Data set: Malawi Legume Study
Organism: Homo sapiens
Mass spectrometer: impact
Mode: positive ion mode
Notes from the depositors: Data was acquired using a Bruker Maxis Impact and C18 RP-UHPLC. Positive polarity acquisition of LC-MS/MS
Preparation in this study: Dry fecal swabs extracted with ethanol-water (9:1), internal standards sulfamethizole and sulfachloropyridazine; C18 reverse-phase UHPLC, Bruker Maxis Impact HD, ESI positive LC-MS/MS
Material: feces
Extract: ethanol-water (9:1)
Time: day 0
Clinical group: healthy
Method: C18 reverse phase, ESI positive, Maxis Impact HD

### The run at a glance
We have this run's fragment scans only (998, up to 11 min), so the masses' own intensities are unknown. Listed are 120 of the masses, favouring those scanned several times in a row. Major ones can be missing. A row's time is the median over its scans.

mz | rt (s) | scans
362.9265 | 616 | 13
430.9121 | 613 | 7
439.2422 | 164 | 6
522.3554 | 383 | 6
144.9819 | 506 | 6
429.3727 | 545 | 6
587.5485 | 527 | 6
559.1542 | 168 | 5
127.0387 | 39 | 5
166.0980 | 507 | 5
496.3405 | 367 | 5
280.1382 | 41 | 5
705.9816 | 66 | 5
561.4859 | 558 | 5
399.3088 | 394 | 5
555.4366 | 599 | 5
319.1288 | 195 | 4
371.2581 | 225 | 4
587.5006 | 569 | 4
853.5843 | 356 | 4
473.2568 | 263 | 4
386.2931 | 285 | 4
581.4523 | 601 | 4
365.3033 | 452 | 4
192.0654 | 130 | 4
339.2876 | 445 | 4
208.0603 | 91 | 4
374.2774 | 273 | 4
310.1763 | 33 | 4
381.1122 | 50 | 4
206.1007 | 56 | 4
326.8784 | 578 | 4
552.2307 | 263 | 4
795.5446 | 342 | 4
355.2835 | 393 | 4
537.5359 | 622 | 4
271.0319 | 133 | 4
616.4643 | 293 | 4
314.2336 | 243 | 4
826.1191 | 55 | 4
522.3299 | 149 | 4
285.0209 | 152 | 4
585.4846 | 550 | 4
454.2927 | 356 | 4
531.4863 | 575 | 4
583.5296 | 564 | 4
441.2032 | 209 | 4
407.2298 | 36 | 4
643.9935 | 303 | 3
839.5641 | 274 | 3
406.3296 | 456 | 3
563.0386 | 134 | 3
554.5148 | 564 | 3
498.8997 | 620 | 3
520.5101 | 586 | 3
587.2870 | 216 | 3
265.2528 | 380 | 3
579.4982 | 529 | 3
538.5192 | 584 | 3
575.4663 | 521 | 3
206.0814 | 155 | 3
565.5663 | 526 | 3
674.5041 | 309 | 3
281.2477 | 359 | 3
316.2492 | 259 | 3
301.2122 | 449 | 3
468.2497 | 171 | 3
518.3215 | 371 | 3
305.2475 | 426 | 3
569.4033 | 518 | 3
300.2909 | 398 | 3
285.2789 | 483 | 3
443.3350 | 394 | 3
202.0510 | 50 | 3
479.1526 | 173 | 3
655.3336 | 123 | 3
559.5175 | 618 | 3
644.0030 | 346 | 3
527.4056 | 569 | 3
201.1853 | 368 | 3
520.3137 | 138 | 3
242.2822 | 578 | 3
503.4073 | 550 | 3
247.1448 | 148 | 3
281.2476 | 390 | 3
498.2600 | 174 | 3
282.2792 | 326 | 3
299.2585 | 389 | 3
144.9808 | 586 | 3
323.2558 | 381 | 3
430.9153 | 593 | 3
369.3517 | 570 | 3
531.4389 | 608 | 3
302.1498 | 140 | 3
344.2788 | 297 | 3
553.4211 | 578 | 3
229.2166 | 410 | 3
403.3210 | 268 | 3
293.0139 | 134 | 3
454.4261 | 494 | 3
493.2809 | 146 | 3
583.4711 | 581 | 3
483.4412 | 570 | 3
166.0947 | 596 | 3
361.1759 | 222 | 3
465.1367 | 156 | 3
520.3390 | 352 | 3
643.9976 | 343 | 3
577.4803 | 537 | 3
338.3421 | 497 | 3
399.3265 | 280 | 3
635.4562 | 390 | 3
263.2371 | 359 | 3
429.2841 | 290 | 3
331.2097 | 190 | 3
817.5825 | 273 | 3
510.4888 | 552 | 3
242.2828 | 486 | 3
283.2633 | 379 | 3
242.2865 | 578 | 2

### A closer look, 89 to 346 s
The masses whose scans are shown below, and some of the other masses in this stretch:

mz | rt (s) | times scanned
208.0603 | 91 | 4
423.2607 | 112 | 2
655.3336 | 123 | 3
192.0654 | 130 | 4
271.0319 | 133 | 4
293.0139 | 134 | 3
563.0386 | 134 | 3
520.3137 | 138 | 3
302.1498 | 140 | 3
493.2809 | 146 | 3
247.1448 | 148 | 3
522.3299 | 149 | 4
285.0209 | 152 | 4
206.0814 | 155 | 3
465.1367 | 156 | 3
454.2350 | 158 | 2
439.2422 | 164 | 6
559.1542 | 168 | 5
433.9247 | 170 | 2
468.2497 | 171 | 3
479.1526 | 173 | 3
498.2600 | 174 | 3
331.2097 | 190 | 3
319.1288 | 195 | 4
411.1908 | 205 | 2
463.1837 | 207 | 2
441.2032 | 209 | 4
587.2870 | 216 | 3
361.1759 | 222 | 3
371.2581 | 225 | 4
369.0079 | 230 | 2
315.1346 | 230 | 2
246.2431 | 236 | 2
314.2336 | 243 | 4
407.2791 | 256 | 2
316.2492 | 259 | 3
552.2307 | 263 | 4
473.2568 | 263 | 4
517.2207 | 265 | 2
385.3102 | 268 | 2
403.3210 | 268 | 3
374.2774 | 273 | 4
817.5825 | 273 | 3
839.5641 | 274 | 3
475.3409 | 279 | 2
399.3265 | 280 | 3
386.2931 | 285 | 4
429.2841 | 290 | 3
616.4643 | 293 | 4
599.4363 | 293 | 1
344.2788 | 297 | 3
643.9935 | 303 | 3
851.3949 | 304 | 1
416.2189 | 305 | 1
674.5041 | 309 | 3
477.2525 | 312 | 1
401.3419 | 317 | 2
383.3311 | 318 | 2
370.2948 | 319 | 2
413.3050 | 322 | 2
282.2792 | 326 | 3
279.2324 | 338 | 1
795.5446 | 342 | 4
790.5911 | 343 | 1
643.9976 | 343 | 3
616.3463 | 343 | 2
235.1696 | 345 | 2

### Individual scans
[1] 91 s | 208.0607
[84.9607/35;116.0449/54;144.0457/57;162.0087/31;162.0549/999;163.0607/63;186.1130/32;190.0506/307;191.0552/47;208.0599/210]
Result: Likely formula C10H9NO4 ([M+H]+, ion C10H10NO4+). A better scan would help confirm this. Confidence 0.92.
Assigned peaks:
162.0549 = C9H8NO2+ loss of CH2O2
190.0506 = C10H8NO3+ loss of H2O
208.0599 = precursor

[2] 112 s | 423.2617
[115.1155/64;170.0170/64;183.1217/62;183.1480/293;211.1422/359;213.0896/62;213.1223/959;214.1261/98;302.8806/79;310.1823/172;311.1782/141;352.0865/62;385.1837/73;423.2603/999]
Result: The ion is C21H35N4O5+. A better scan would help confirm this.

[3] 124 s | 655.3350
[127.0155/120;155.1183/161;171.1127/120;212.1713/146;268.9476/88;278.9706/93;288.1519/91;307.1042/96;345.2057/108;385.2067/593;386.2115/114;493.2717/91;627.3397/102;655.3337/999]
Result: Losses from the precursor: CO to 627.3397. Small ions: 155.1183 C8H15N2O+.

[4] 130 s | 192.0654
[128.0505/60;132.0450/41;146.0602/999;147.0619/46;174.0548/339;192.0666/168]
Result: Likely (2-oxo-2,3-dihydro-1H-indol-3-yl)acetic acid, O=C(O)CC1C(O)=Nc2ccccc21 (C10H9NO3, [M+H]+). Confidence 0.78.
Assigned peaks:
128.0505 = C9H6N+ loss of CH2O2 + H2O
132.0450 = C8H6NO+ (*C1C(O)=Nc2ccccc21)
146.0602 = C9H8NO+ loss of CH2O2
174.0548 = C10H8NO2+ loss of H2O
192.0666 = precursor
Possible structures for C10H9NO3 [M+H]+ (probability):
(2-oxo-2,3-dihydro-1H-indol-3-yl)acetic acid, O=C(O)CC1C(O)=Nc2ccccc21: 0.78
4-hydroxy-1,2-dihydroquinoline-2-carboxylic acid, O=C(O)C1C=C(O)c2ccccc2N1: 0.03
not listed: 0.19

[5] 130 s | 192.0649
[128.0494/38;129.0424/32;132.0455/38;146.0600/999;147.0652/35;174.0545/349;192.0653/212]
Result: Likely (2-oxo-2,3-dihydro-1H-indol-3-yl)acetic acid, O=C(O)CC1C(O)=Nc2ccccc21 (C10H9NO3, [M+H]+). Confidence 0.78.
Assigned peaks:
146.0600 = C9H8NO+ loss of CH2O2
174.0545 = C10H8NO2+ loss of H2O
192.0653 = precursor
Possible structures for C10H9NO3 [M+H]+ (probability):
(2-oxo-2,3-dihydro-1H-indol-3-yl)acetic acid, O=C(O)CC1C(O)=Nc2ccccc21: 0.78
4-hydroxy-1,2-dihydroquinoline-2-carboxylic acid, O=C(O)C1C=C(O)c2ccccc2N1: 0.03
not listed: 0.19

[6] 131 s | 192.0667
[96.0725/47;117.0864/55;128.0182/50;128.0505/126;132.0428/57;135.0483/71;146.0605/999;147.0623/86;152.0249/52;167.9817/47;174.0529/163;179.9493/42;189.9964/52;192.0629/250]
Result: Tentatively (2-oxo-2,3-dihydro-1H-indol-3-yl)acetic acid, O=C(O)CC1C(O)=Nc2ccccc21 (C10H9NO3, [M+H]+). A better scan would help confirm this. Confidence 0.52.
Assigned peaks:
128.0505 = C9H6N+ loss of CH2O2 + H2O
146.0605 = C9H8NO+ loss of CH2O2
Possible structures for C10H9NO3 [M+H]+ (probability):
(2-oxo-2,3-dihydro-1H-indol-3-yl)acetic acid, O=C(O)CC1C(O)=Nc2ccccc21: 0.52
5-hydroxyindole-3-acetic acid, O=C(O)Cc1c[nH]c2ccc(O)cc12: 0.04
not listed: 0.44

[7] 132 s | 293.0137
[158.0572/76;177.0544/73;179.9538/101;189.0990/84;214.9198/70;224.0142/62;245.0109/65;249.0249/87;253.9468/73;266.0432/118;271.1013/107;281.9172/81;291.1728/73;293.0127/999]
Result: Tentative composition C9H10N4NaO2S2+. A better scan would help confirm this.

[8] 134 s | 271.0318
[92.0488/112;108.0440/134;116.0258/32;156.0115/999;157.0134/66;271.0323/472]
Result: Neutral formula C9H10N4O2S2 ([M+H]+); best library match sulfamethizole, SMILES Cc1nnc(NS(=O)(=O)c2ccc(N)cc2)s1.
Assigned peaks:
92.0488 = C6H6N+ (*c1ccc(N)cc1)
108.0440 = C6H6NO+
156.0115 = C6H6NO2S+ (*S(=O)(=O)c1ccc(N)cc1)
271.0323 = precursor

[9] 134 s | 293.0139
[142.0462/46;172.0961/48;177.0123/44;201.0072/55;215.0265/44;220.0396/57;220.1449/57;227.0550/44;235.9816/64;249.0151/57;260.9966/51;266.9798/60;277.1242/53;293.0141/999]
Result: Appears at about the same time as scan 8, and together they fit one molecule, C9H10N4O2S2, as [M+H]+ there and [M+Na]+ here. That would make the ion C9H10N4NaO2S2+.

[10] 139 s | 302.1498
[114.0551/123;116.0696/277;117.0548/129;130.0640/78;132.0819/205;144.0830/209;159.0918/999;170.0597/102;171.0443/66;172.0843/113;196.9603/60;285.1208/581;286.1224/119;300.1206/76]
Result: [M+H]+ of C16H19N3O3; a weak lead is trp-pro, NC(Cc1c[nH]c2ccccc12)C(=O)N1CCCC1C(=O)O or something close to it. A better scan would help confirm this. Confidence 0.69.
Assigned peaks:
114.0551 = C5H8NO2+
117.0548 = C5H9O3+
132.0819 = C9H10N+
159.0918 = C10H11N2+
170.0597 = C11H8NO+
171.0443 = C11H7O2+
Possible structures for C16H19N3O3 [M+H]+ (probability):
trp-pro, NC(Cc1c[nH]c2ccccc12)C(=O)N1CCCC1C(=O)O: 0.40
NC(Cc1cc2ccccc2[nH]1)C(=O)N1CCCC1C(=O)O: 0.03
not listed: 0.57

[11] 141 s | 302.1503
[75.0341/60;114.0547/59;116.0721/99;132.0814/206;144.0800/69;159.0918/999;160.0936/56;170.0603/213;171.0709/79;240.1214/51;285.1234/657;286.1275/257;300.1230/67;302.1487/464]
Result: [M+H]+ of C16H19N3O3; probably trp-pro, NC(Cc1c[nH]c2ccccc12)C(=O)N1CCCC1C(=O)O or a near isomer. Confidence 0.87. Class: Carboxylic acids and derivatives.
Assigned peaks:
114.0547 = C5H8NO2+
132.0814 = C9H10N+
144.0800 = C10H10N+
159.0918 = C10H11N2+
170.0603 = C11H8NO+
285.1234 = C16H17N2O3+ loss of NH3
302.1487 = precursor

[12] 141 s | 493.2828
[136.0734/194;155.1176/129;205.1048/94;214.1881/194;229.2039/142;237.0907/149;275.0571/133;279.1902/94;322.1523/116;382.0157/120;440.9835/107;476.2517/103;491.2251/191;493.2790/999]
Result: Tentative composition C28H37N4O4+. A better scan would help confirm this.

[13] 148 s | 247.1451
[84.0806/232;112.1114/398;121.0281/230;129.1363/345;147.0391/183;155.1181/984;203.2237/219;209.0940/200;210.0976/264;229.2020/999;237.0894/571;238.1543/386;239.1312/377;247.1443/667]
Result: Tentative composition C14H19N2O2+. A better scan would help confirm this. Much of the strong signal is not assigned to this ion.

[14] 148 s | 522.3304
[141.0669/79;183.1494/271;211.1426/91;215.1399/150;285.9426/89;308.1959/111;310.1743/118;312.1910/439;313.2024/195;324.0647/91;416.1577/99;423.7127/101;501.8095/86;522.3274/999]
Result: Likely formula C26H43N5O6 ([M+H]+, ion C26H44N5O6+). A better scan would help confirm this. Confidence 0.90.
Assigned peaks:
141.0669 = C6H9N2O2+
183.1494 = C10H19N2O+
211.1426 = C9H17N5O+•
215.1399 = C10H19N2O3+
308.1959 = C16H26N3O3+
312.1910 = C15H26N3O4+
522.3274 = precursor
Possible structures for C26H43N5O6 [M+H]+ (probability):
CCC(C)C(N)C(=O)N1CCCC1C(=O)N1CCCC1C(=O)N1CCCC1C(=O)NC(C(=O)O)C(C)C (in silico): 0.07
CC(C)CC(N)C(=O)N1CCCC1C(=O)N1CCCC1C(=O)N1CCCC1C(=O)NC(C(=O)O)C(C)C (in silico): 0.06
not listed: 0.87

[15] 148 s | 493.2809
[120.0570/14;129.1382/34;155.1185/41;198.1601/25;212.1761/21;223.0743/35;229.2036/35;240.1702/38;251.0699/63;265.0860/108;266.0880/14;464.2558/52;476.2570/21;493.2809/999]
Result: Likely formula C28H36N4O4 ([M+H]+, ion C28H37N4O4+). Confidence 0.89.
Assigned peaks:
120.0570 = C8H8O+•
129.1382 = C7H17N2+
155.1185 = C8H15N2O+
198.1601 = C10H20N3O+
212.1761 = C11H22N3O+
240.1702 = C12H22N3O2+
251.0699 = C16H11O3+
265.0860 = C17H13O3+
464.2558 = C27H34N3O4+ loss of CH3N
476.2570 = C28H34N3O4+ loss of NH3
493.2809 = precursor
Possible structures for C28H36N4O4 [M+H]+ (probability):
O=C1C2c3cc(ccc3OC2c2ccc(O)cc2)C2CC(O)=NCCCN1CCCCNCCCN2: 0.27
O=C1CC2NCCCNCCCCN(CCCN1)C(=O)C=Cc1ccc(O)c(c1)Oc1ccc2cc1: 0.15
O=C1CC2NCCCNCCCCN(CCCN1)C(=O)C1c3c(cccc32)OC1c1ccc(O)cc1: 0.14
not listed: 0.44

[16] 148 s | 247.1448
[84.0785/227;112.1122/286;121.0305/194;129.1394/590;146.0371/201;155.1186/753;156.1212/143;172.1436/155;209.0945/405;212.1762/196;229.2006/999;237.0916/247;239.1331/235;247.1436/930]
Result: Tentative composition C14H19N2O2+. A better scan would help confirm this. Much of the strong signal is not assigned to this ion.

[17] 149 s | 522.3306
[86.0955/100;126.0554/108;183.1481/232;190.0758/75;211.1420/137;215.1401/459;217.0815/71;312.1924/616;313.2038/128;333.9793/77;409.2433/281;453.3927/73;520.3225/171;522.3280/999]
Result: Likely formula C26H43N5O6 ([M+H]+, ion C26H44N5O6+). A better scan would help confirm this. Confidence 0.88.
Assigned peaks:
126.0554 = C6H8NO2+
211.1420 = C9H17N5O+•
215.1401 = C10H19N2O3+
217.0815 = C8H13N2O5+
312.1924 = C15H26N3O4+
409.2433 = C20H33N4O5+
Possible structures for C26H43N5O6 [M+H]+ (probability):
CCC(C)C(N)C(=O)N1CCCC1C(=O)N1CCCC1C(=O)N1CCCC1C(=O)NC(C(=O)O)C(C)C (in silico): 0.07
CC(C)CC(N)C(=O)N1CCCC1C(=O)N1CCCC1C(=O)N1CCCC1C(=O)NC(C(=O)O)C(C)C (in silico): 0.06
not listed: 0.87

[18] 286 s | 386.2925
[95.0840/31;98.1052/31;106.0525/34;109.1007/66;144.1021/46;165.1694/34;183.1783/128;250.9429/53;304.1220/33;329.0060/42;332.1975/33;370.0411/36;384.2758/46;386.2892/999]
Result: Tentative composition C21H40NO5+. A better scan would help confirm this.

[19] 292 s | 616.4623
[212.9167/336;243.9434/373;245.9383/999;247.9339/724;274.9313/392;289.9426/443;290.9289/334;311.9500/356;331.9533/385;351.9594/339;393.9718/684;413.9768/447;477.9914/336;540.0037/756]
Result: Tentative composition C30H66NO11+. A better scan would help confirm this. Much of the strong signal is not assigned to this ion.

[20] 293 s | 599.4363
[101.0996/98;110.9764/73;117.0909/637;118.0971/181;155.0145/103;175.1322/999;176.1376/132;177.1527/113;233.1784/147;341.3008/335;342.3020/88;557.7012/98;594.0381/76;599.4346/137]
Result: Tentatively PPG (10), CC(O)COC(C)COC(C)COC(C)COC(C)COC(C)COC(C)COC(C)COC(C)COC(C)CO (C30H62O11, [M+H]+). Confidence 0.50.
Assigned peaks:
117.0909 = C6H13O2+
175.1322 = C9H19O3+
599.4346 = precursor
Possible structures for C30H62O11 [M+H]+ (probability):
PPG (10), CC(O)COC(C)COC(C)COC(C)COC(C)COC(C)COC(C)COC(C)COC(C)COC(C)CO: 0.50
CC(O)COC(C)COC(C)COC(C)COC(C)COCC(C)OCC(C)OCC(C)OCC(C)OCC(C)O: 0.20
not listed: 0.30

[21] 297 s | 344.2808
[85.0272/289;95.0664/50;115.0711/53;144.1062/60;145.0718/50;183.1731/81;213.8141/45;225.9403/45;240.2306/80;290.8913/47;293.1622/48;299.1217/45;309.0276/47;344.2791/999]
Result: Tentative composition C19H38NO4+.

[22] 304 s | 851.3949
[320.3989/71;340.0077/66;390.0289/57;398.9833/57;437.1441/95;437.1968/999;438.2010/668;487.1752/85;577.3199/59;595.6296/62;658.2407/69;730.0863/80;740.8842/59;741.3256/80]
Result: Tentative composition C48H60NaO12+. A better scan would help confirm this. Confidence 0.77.
Assigned peaks:
437.1968 = C26H29O6+
438.2010 = C24H31NaO6+•

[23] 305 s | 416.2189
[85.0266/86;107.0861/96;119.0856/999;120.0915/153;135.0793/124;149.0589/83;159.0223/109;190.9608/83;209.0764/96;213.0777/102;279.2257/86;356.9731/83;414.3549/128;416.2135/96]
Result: Small ions: 119.0856 C9H11+, 107.0861 C8H11+.

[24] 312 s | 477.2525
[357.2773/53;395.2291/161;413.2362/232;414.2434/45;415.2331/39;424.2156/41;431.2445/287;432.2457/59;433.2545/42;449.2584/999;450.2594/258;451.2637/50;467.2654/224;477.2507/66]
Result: Losses from the precursor: CO to 449.2584, CH2O2 + H2O to 413.2362. Formula candidates: C24H37N4O4S+ 0.11.

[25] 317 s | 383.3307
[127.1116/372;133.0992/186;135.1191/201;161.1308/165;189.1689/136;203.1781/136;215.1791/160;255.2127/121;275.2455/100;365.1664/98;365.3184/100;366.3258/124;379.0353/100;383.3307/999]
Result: Tentative composition C27H43O+.

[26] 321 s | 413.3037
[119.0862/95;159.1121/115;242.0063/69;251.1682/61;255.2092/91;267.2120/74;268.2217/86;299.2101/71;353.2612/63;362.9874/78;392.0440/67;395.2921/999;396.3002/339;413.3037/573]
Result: The ion is C27H41O3+. A better scan would help confirm this.

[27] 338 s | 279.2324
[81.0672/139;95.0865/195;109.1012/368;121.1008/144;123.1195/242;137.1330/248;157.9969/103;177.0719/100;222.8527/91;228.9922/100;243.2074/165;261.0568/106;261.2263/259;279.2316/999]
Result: The ion is C18H31O2+.

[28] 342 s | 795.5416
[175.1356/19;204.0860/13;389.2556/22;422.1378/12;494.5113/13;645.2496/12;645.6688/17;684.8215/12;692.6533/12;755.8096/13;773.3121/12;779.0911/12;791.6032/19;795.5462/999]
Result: Tentative composition C39H80NaO14+. Another ion of the same compound would help confirm this.

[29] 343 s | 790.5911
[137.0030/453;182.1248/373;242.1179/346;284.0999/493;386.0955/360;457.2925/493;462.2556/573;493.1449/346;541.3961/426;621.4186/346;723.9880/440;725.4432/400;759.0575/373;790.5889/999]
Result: Tentative composition C39H84NO14+. Another ion of the same compound would help confirm this. Much of the strong signal is not assigned to this ion.

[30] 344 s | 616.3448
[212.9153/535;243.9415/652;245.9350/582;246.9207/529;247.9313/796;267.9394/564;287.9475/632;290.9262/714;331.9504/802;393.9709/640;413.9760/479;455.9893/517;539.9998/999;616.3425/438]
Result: The ion is C27H55NO12P+. A better scan would help confirm this. Much of the strong signal is not assigned to this ion.

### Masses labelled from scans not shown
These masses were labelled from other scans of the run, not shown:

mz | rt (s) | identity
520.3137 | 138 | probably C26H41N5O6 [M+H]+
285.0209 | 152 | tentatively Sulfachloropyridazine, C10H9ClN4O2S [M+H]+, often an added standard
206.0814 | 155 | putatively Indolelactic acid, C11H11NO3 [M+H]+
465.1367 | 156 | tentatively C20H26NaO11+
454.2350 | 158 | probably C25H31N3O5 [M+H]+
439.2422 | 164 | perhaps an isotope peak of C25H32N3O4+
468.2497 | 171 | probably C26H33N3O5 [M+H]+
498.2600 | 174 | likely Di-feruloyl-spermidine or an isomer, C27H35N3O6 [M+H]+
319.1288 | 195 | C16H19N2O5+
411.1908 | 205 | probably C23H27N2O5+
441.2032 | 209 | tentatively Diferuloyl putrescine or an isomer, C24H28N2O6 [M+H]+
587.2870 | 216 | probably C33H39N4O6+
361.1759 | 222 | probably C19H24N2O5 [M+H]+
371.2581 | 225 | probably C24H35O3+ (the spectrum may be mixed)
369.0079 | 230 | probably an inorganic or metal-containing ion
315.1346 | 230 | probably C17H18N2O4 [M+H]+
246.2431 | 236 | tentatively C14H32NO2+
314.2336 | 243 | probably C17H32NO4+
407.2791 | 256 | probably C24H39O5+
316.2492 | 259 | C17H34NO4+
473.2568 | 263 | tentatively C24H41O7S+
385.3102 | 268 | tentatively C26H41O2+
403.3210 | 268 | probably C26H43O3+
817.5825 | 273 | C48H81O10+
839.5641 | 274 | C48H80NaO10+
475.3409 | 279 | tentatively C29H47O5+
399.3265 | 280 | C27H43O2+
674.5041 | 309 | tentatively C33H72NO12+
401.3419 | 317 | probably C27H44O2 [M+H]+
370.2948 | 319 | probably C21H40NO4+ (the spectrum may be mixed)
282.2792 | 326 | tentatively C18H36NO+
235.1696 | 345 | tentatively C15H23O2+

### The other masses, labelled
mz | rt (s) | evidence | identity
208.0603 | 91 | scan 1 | probably C10H9NO4 [M+H]+
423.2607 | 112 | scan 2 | probably C21H35N4O5+
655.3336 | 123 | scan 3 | not assigned
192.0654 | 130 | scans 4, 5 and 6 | likely (2-oxo-2,3-dihydro-1H-indol-3-yl)acetic acid, C10H9NO3 [M+H]+
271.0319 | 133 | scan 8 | putatively sulfamethizole, C9H10N4O2S2 [M+H]+, often an added standard
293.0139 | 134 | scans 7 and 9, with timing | probably [M+Na]+ of the molecule that gives 271.0319 (putatively sulfamethizole), often an added standard
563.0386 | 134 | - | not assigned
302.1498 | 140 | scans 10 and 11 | likely trp-pro or an isomer, C16H19N3O3 [M+H]+
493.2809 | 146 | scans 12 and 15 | probably C28H36N4O4 [M+H]+
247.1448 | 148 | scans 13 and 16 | tentatively C14H19N2O2+ (the spectrum may be mixed)
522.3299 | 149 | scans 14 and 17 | probably C26H43N5O6 [M+H]+
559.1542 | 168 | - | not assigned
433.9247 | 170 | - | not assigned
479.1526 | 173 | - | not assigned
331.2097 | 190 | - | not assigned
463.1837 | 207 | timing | probably [M+Na]+ of the molecule that gives 441.2032 (tentatively Diferuloyl putrescine or an isomer)
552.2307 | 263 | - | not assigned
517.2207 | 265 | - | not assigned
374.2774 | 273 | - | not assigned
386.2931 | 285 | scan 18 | tentatively C21H40NO5+
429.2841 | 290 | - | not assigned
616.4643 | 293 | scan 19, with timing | probably [M+NH4]+ of the molecule that gives 599.4363 (tentatively PPG (10)), usually a lab contaminant
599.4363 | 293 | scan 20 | tentatively PPG (10), C30H62O11 [M+H]+, usually a lab contaminant
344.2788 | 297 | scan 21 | tentatively C19H38NO4+
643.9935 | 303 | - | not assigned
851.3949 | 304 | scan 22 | tentatively C48H60NaO12+
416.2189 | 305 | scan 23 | not assigned
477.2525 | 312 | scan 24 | not assigned
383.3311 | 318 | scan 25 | tentatively C27H43O+
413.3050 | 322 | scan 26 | probably C27H41O3+
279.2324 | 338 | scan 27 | probably C18H31O2+
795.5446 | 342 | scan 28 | tentatively C39H80NaO14+
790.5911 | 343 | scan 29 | tentatively C39H84NO14+ (the spectrum may be mixed)
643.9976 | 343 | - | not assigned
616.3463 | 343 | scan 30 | probably C27H55NO12P+ (the spectrum may be mixed)

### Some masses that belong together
- At 133 s, 2 masses probably come from one molecule, putatively sulfamethizole (C9H10N4O2S2), often an added standard: 271.0319 [M+H]+ and 293.0139 [M+Na]+.
- At 209 s, 2 masses probably come from one molecule, tentatively Diferuloyl putrescine or an isomer (C24H28N2O6): 441.2032 [M+H]+ and 463.1837 [M+Na]+.
- At 293 s, 2 masses probably come from one molecule, tentatively PPG (10) (C30H62O11), usually a lab contaminant: 599.4363 [M+H]+ and 616.4643 [M+NH4]+.